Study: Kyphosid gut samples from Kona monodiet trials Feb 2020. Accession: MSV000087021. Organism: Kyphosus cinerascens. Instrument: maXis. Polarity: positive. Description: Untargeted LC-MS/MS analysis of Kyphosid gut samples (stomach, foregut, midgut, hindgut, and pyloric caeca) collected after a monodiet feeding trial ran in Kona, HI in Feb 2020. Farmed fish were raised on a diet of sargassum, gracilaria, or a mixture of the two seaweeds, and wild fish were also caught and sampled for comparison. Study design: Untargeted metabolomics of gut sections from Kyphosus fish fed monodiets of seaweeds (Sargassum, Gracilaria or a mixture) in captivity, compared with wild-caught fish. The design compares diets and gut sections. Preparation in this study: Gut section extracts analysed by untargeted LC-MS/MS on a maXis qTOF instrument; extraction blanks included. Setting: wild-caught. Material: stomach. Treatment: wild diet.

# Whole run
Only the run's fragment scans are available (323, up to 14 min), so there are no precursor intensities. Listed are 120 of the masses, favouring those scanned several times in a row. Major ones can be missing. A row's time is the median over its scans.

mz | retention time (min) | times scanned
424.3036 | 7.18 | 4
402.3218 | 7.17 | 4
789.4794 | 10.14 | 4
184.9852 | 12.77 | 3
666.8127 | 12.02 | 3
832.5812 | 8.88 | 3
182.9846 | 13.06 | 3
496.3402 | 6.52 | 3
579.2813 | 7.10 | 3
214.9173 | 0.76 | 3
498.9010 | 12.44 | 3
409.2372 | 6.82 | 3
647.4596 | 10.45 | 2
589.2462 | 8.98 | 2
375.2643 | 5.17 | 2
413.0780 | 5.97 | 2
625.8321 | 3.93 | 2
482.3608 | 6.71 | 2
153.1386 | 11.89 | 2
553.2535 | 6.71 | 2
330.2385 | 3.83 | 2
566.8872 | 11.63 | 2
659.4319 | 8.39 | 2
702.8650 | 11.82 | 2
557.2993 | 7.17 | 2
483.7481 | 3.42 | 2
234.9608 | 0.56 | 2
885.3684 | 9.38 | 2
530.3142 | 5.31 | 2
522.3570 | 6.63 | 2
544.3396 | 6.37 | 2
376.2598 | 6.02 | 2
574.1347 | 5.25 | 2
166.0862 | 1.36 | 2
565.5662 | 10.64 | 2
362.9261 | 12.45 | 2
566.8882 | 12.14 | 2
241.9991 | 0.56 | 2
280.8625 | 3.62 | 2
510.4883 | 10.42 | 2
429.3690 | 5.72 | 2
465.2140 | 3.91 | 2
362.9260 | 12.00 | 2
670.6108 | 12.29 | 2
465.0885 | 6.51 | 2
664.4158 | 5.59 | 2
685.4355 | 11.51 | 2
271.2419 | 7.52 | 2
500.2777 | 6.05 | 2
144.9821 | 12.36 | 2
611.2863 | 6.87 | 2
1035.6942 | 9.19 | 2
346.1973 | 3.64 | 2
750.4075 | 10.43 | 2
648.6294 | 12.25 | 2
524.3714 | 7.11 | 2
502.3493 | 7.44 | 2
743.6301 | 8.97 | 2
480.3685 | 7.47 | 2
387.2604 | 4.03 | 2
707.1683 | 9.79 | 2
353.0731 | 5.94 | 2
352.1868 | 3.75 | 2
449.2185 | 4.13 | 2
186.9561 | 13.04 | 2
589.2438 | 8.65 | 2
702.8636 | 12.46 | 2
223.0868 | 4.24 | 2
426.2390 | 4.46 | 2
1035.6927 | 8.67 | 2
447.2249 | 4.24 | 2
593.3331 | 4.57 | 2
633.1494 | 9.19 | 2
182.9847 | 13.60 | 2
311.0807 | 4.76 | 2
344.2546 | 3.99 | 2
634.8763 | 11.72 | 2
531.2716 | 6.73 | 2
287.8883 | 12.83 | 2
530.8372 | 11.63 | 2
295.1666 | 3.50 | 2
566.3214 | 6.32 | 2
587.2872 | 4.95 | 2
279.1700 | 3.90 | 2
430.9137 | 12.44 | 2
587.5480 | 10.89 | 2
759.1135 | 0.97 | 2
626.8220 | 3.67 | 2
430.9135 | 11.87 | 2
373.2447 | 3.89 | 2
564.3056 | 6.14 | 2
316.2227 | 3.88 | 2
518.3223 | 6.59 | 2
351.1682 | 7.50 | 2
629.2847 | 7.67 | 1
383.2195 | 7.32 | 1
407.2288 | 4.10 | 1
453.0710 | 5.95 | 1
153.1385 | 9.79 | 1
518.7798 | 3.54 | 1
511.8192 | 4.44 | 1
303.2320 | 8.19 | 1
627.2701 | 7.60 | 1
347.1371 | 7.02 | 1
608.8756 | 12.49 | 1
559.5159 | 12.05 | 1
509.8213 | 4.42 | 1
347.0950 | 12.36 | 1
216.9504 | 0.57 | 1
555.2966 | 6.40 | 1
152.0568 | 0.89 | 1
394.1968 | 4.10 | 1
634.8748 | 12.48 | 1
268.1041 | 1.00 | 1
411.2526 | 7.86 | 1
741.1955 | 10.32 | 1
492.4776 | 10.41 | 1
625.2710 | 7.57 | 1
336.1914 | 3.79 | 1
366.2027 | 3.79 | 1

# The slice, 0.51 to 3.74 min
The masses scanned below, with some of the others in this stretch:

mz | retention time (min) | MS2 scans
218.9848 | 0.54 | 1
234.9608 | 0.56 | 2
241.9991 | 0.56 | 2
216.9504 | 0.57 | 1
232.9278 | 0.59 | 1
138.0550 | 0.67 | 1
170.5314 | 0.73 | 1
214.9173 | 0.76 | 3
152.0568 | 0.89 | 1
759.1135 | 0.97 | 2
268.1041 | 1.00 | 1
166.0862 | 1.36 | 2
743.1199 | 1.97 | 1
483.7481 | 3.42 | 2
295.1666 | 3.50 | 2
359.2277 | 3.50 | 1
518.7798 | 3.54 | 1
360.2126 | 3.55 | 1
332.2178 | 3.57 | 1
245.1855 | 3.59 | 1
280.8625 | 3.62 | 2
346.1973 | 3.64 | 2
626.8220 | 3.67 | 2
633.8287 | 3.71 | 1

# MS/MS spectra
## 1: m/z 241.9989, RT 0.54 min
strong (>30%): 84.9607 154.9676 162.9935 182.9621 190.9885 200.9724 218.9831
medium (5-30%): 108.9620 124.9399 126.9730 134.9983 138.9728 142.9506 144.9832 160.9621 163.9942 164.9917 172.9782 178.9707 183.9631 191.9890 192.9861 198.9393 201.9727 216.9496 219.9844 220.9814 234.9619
Likely inorganic or metal-containing ion.

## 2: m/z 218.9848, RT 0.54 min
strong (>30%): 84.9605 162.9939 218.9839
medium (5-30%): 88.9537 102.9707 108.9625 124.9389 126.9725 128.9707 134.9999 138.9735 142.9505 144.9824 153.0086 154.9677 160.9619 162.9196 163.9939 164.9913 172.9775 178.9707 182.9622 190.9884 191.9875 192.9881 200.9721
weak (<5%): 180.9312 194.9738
Likely inorganic or metal-containing ion.

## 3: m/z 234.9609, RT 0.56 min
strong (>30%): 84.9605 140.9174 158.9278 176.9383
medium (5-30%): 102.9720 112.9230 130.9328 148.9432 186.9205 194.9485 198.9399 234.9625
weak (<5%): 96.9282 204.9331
Likely inorganic or metal-containing ion.

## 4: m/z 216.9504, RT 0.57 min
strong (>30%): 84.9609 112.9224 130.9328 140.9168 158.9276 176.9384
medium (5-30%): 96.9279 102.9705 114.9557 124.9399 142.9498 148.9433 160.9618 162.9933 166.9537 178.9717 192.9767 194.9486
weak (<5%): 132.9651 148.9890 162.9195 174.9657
Likely inorganic or metal-containing ion.

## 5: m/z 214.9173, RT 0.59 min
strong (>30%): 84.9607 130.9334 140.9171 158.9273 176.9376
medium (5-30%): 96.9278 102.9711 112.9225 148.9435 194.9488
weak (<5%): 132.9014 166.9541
Likely inorganic or metal-containing ion.

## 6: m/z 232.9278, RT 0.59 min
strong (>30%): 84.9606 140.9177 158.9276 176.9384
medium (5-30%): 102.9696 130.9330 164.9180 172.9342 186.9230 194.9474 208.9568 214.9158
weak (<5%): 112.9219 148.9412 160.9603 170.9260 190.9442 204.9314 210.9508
Likely inorganic or metal-containing ion.

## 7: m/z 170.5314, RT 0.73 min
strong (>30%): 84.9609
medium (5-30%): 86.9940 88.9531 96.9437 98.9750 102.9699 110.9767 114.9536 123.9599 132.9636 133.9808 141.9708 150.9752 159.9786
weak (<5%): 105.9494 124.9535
Likely inorganic or metal-containing ion.

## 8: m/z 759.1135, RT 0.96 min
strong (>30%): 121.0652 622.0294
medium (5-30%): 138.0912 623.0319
Low-mass fragments fit 138.0912 C8H12NO+, 121.0652 C8H9O+.

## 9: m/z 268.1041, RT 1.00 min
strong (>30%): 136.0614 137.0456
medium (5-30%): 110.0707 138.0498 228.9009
Tentatively Adenosine, Nc1ncnc2c1ncn2C1OC(CO)C(O)C1O or a related isomer (C10H13N5O4, [M+H]+). Class: Purine nucleosides.
Assigned peaks:
  110.0707 C5H8N3+
  136.0614 C5H6N5+
  137.0456 C5H5N4O+
Possible structures for C10H13N5O4 [M+H]+ (probability):
  0.38 Adenosine, Nc1ncnc2c1ncn2C1OC(CO)C(O)C1O
  0.12 2-(6-aminopurin-9-yl)-5-methoxyoxolane-3,4-diol, COC1OC(n2cnc3c(N)ncnc32)C(O)C1O
  0.10 2-(6-aminopurin-9-yl)oxane-3,4,5-triol, Nc1ncnc2c1ncn2C1OCC(O)C(O)C1O
  0.40 not listed

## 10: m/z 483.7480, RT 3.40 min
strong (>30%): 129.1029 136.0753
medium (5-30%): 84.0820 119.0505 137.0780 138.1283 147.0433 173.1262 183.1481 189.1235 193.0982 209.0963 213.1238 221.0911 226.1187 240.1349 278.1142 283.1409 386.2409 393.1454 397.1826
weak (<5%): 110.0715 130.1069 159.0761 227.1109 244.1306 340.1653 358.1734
Low-mass fragments fit 138.1283 C9H16N+, 129.1029 C6H13N2O+.

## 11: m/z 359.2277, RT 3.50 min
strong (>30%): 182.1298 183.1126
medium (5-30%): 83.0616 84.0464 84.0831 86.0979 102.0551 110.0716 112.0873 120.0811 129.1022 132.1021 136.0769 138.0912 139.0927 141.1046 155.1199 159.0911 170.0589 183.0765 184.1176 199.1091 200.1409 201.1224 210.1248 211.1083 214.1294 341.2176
Tentatively Gln-Val-Leu, CC(C)CC(NC(=O)C(NC(=O)C(N)CCC(N)=O)C(C)C)C(=O)O or a related isomer (C16H30N4O5, [M+H]+).
Assigned peaks:
  102.0551 C4H8NO2+
  110.0716 C5H8N3+
  112.0873 C5H10N3+
  120.0811 C8H10N+
  129.1022 C6H13N2O+
  132.1021 C6H14NO2+
  136.0769 C8H10NO+
  138.0912 C8H12NO+
  159.0911 C10H11N2+
  182.1298 C9H16N3O+
  183.0765 C8H11N2O3+
  183.1126 C9H15N2O2+
  210.1248 C10H16N3O2+
  211.1083 C10H15N2O3+
Possible structures for C16H30N4O5 [M+H]+ (probability):
  0.37 Gln-Val-Leu, CC(C)CC(NC(=O)C(NC(=O)C(N)CCC(N)=O)C(C)C)C(=O)O
  0.11 Gln-Val-Ile, CCC(C)C(NC(=O)C(NC(=O)C(N)CCC(N)=O)C(C)C)C(=O)O
  0.52 not listed

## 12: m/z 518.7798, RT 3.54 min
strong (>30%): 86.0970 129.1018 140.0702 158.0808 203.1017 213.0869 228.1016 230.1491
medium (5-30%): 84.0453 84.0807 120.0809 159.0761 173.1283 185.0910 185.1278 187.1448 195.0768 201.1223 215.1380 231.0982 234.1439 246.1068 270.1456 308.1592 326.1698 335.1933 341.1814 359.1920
Low-mass fragments fit 173.1283 C8H17N2O2+, 120.0809 C8H10N+, 86.0970 C5H12N+, 84.0807 C5H10N+. Often a marker: 86.0970 (leucine or isoleucine immonium); isomers are possible.

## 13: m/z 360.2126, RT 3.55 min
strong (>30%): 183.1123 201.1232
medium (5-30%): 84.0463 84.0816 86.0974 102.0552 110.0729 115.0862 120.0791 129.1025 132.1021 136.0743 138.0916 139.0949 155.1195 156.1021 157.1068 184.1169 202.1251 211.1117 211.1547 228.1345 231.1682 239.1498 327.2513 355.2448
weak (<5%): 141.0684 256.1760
Tentatively Glu-Val-Leu, CC(C)CC(NC(=O)C(NC(=O)C(N)CCC(=O)O)C(C)C)C(=O)O or a related isomer (C16H29N3O6, [M+H]+).
Assigned peaks:
  84.0816 C5H10N+
  86.0974 C5H12N+
  102.0552 C4H8NO2+
  115.0862 C5H11N2O+
  129.1025 C6H13N2O+
  132.1021 C6H14NO2+
  138.0916 C8H12NO+
  156.1021 C8H14NO2+
  183.1123 C9H15N2O2+
  201.1232 C9H17N2O3+
  211.1117 C15H15O+
  228.1345 C10H18N3O3+
  239.1498 C10H23O6+
Possible structures for C16H29N3O6 [M+H]+ (probability):
  0.32 Glu-Val-Leu, CC(C)CC(NC(=O)C(NC(=O)C(N)CCC(=O)O)C(C)C)C(=O)O
  0.11 Glu-Val-Ile, CCC(C)C(NC(=O)C(NC(=O)C(N)CCC(=O)O)C(C)C)C(=O)O
  0.57 not listed

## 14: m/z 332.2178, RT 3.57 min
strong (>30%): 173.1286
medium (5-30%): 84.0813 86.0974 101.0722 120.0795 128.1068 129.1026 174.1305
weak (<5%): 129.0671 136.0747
C15H30N3O5+; most likely C15H29N3O5 as [M+H]+. No structure assigned. A better scan would help confirm this.
Assigned peaks:
  84.0813 C5H10N+
  86.0974 C5H12N+
  128.1068 C7H14NO+
  129.1026 C6H13N2O+
  173.1286 C8H17N2O2+
Possible structures for C15H29N3O5 [M+H]+ (probability):
  0.09 Thr-Ile-Val, CCC(C)C(NC(=O)C(N)C(C)O)C(=O)NC(C(=O)O)C(C)C
  0.04 Thr-Leu-Val, CC(C)CC(NC(=O)C(N)C(C)O)C(=O)NC(C(=O)O)C(C)C
  0.87 not listed

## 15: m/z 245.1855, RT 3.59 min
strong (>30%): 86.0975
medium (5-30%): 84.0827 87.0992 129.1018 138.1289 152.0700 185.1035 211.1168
Tentatively Leucylleucine, CC(C)CC(N)C(=O)NC(CC(C)C)C(=O)O or a related isomer (C12H24N2O3, [M+H]+). A better scan would help confirm this.
Assigned peaks:
  86.0975 C5H12N+
  129.1018 C6H13N2O+
  138.1289 C9H16N+
Possible structures for C12H24N2O3 [M+H]+ (probability):
  0.09 Leucylleucine, CC(C)CC(N)C(=O)NC(CC(C)C)C(=O)O
  0.04 Isoleucylisoleucine, CCC(C)C(N)C(=O)NC(C(=O)O)C(C)CC
  0.04 H-Leu-Ile-OH, CCC(C)C(NC(=O)C(N)CC(C)C)C(=O)O
  0.83 not listed

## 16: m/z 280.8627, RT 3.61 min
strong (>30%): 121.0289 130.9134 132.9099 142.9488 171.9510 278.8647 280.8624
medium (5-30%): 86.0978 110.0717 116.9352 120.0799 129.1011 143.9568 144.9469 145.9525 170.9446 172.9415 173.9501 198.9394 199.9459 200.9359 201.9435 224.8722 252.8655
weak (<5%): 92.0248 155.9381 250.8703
Likely inorganic or metal-containing ion.

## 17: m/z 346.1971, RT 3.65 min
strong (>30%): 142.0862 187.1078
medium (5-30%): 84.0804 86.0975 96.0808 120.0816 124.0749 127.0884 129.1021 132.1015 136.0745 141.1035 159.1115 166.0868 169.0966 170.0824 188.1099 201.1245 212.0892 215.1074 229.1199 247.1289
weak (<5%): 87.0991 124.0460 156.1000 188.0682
Tentatively Leu-Asp-Val, CC(C)CC(N)C(=O)NC(CC(=O)O)C(=O)NC(C(=O)O)C(C)C or a related isomer (C15H27N3O6, [M+H]+).
Assigned peaks:
  84.0804 C5H10N+
  86.0975 C5H12N+
  96.0808 C6H10N+
  120.0816 C8H10N+
  124.0749 C7H10NO+
  129.1021 C6H13N2O+
  132.1015 C6H14NO2+
  141.1035 C7H13N2O+
  142.0862 C7H12NO2+
  166.0868 C9H12NO2+
  169.0966 C8H13N2O2+
  170.0824 C8H12NO3+
  187.1078 C8H15N2O3+
  201.1245 C9H17N2O3+
  215.1074 C14H15O2+
  247.1289 C10H19N2O5+ (C5H9NO lost)

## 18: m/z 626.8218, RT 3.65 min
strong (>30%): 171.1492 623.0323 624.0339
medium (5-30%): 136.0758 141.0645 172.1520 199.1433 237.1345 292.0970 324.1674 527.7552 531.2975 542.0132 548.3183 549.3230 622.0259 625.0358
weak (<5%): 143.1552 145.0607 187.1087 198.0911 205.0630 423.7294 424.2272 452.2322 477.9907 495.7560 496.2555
Low-mass fragments fit 171.1492 C9H19N2O+, 136.0758 C8H10NO+.

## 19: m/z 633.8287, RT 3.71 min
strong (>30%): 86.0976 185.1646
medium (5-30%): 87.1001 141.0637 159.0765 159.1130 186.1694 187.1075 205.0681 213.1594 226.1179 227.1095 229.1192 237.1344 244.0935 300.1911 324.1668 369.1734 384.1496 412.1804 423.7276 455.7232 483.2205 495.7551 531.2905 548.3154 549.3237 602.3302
Low-mass fragments fit 159.1130 C7H15N2O2+, 159.0765 C6H11N2O3+.

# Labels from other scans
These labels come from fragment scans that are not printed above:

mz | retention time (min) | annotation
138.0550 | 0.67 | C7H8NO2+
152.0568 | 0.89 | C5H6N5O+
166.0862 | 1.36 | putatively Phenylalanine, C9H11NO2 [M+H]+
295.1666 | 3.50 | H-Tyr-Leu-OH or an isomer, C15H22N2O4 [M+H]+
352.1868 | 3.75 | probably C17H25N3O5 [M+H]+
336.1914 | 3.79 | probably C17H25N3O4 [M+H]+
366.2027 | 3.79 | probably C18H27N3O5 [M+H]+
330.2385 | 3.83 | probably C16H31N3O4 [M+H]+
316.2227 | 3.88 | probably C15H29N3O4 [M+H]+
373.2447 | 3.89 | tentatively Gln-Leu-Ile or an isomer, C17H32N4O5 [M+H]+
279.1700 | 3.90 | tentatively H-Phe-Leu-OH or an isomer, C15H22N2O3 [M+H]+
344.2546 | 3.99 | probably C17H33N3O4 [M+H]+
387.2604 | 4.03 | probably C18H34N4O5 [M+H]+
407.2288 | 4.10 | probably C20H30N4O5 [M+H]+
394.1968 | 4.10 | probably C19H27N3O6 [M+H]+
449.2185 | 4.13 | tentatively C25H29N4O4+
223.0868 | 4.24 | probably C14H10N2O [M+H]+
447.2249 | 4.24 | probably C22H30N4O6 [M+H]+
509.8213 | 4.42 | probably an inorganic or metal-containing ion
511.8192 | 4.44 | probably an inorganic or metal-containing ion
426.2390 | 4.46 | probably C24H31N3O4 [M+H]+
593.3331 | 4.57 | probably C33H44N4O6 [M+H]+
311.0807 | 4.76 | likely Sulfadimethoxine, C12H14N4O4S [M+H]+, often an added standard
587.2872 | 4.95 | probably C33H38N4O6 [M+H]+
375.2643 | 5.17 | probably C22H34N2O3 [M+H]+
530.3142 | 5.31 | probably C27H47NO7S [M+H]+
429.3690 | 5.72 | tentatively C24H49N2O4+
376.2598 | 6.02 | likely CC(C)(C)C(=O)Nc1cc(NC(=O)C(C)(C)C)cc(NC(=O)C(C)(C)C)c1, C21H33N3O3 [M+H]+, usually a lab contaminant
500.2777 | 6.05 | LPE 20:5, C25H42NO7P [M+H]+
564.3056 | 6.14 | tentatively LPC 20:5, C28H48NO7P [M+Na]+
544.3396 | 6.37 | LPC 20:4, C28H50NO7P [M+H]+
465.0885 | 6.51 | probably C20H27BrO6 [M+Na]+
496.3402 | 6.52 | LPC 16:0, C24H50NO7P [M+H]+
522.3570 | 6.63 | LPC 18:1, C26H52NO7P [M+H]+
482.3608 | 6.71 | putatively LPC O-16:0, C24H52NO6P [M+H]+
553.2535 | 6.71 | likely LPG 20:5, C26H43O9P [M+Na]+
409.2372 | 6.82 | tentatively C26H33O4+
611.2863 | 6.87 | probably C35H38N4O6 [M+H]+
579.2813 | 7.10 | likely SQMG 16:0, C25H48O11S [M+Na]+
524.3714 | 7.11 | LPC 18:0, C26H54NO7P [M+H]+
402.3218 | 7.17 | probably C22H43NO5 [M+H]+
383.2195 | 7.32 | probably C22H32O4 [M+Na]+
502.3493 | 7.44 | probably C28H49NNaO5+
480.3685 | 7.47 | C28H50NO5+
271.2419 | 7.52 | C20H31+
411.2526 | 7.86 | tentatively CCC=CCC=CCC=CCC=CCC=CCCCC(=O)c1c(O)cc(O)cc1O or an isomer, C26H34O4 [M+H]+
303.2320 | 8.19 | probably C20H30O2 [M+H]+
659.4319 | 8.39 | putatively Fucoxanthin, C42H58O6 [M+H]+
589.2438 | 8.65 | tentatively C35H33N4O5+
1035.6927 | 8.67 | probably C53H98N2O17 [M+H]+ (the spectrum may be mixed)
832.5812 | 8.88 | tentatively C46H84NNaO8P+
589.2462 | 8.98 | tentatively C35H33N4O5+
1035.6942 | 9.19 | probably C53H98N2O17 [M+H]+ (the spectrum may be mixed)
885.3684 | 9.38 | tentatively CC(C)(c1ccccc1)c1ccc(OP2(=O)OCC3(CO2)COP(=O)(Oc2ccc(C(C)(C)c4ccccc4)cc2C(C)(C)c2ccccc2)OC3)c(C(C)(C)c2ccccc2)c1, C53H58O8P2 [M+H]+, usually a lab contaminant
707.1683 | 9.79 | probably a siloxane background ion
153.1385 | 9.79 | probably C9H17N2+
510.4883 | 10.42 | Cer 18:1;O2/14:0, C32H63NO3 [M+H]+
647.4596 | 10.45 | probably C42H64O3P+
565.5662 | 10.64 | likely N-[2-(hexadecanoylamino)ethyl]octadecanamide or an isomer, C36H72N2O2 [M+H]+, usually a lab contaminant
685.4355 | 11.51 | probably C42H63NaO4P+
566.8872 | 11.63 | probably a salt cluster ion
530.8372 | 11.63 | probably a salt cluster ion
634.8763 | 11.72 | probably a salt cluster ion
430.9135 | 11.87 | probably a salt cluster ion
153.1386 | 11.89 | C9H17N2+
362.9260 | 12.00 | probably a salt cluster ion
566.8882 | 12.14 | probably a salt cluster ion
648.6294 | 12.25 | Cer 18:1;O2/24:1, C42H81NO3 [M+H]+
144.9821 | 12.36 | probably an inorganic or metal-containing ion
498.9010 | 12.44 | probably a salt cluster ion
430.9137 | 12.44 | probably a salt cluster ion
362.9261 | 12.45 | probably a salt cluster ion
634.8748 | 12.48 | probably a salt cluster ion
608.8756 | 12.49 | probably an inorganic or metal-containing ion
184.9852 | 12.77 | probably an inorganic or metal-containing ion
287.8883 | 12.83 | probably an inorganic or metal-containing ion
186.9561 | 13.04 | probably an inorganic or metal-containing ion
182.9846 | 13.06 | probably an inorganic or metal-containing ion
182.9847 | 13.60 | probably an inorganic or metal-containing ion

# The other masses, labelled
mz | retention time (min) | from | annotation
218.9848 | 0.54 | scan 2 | probably an inorganic or metal-containing ion
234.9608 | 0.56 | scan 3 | probably an inorganic or metal-containing ion
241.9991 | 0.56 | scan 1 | probably an inorganic or metal-containing ion
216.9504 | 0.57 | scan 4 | probably an inorganic or metal-containing ion
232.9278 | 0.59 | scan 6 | probably an inorganic or metal-containing ion
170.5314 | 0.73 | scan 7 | probably an inorganic or metal-containing ion
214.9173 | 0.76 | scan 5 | probably an inorganic or metal-containing ion
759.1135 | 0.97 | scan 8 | unassigned
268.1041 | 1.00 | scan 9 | tentatively Adenosine or an isomer, C10H13N5O4 [M+H]+
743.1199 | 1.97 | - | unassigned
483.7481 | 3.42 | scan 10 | unassigned
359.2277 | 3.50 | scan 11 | tentatively Gln-Val-Leu or an isomer, C16H30N4O5 [M+H]+
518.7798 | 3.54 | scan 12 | unassigned
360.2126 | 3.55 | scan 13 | tentatively Glu-Val-Leu or an isomer, C16H29N3O6 [M+H]+
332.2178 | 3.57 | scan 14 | probably C15H29N3O5 [M+H]+
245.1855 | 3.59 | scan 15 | tentatively Leucylleucine or an isomer, C12H24N2O3 [M+H]+
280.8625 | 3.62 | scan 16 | probably an inorganic or metal-containing ion
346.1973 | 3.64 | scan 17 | tentatively Leu-Asp-Val or an isomer, C15H27N3O6 [M+H]+
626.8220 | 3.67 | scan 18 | unassigned
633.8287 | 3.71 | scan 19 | unassigned
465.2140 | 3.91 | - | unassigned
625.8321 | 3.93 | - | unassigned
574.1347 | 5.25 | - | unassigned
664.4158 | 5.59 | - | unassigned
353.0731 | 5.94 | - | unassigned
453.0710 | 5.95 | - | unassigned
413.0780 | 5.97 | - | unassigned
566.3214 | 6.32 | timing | probably [M+Na]+ of the molecule that gives 544.3396 (LPC 20:4)
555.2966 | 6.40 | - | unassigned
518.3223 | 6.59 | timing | probably [M+Na]+ of the molecule that gives 496.3402 (LPC 16:0)
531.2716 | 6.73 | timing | probably [M+H]+ of the molecule that gives 553.2535 (likely LPG 20:5)
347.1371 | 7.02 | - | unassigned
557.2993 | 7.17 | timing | probably [M+H]+ of the molecule that gives 579.2813 (likely SQMG 16:0)
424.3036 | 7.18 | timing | probably [M+Na]+ of the molecule that gives 402.3218 (C22H43NO5)
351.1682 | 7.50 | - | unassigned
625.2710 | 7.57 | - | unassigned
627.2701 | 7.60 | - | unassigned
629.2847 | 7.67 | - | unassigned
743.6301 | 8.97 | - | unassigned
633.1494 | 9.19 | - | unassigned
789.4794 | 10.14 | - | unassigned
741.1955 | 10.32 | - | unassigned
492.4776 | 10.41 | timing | probably [M+H-H2O]+ of the molecule that gives 510.4883 (Cer 18:1;O2/14:0)
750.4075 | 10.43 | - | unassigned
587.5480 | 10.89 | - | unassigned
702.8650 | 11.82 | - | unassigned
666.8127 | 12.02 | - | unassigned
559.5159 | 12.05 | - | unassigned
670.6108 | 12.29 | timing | probably [M+Na]+ of the molecule that gives 648.6294 (Cer 18:1;O2/24:1)
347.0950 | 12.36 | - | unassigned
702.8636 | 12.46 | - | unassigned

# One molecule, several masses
- At 6.37 min, 2 masses probably come from one molecule, LPC 20:4 (C28H50NO7P): 544.3396 [M+H]+ and 566.3214 [M+Na]+.
- At 6.52 min, 2 masses probably come from one molecule, LPC 16:0 (C24H50NO7P): 496.3402 [M+H]+ and 518.3223 [M+Na]+.
- At 6.71 min, 2 masses probably come from one molecule, likely LPG 20:5 (C26H43O9P): 553.2535 [M+Na]+ and 531.2716 [M+H]+.
- At 7.10 min, 2 masses probably come from one molecule, likely SQMG 16:0 (C25H48O11S): 579.2813 [M+Na]+ and 557.2993 [M+H]+.
- At 7.17 min, 2 masses probably come from one molecule, C22H43NO5: 402.3218 [M+H]+ and 424.3036 [M+Na]+.
- At 10.42 min, 2 masses probably come from one molecule, Cer 18:1;O2/14:0 (C32H63NO3): 510.4883 [M+H]+ and 492.4776 [M+H-H2O]+.
- At 12.25 min, 2 masses probably come from one molecule, Cer 18:1;O2/24:1 (C42H81NO3): 648.6294 [M+H]+ and 670.6108 [M+Na]+.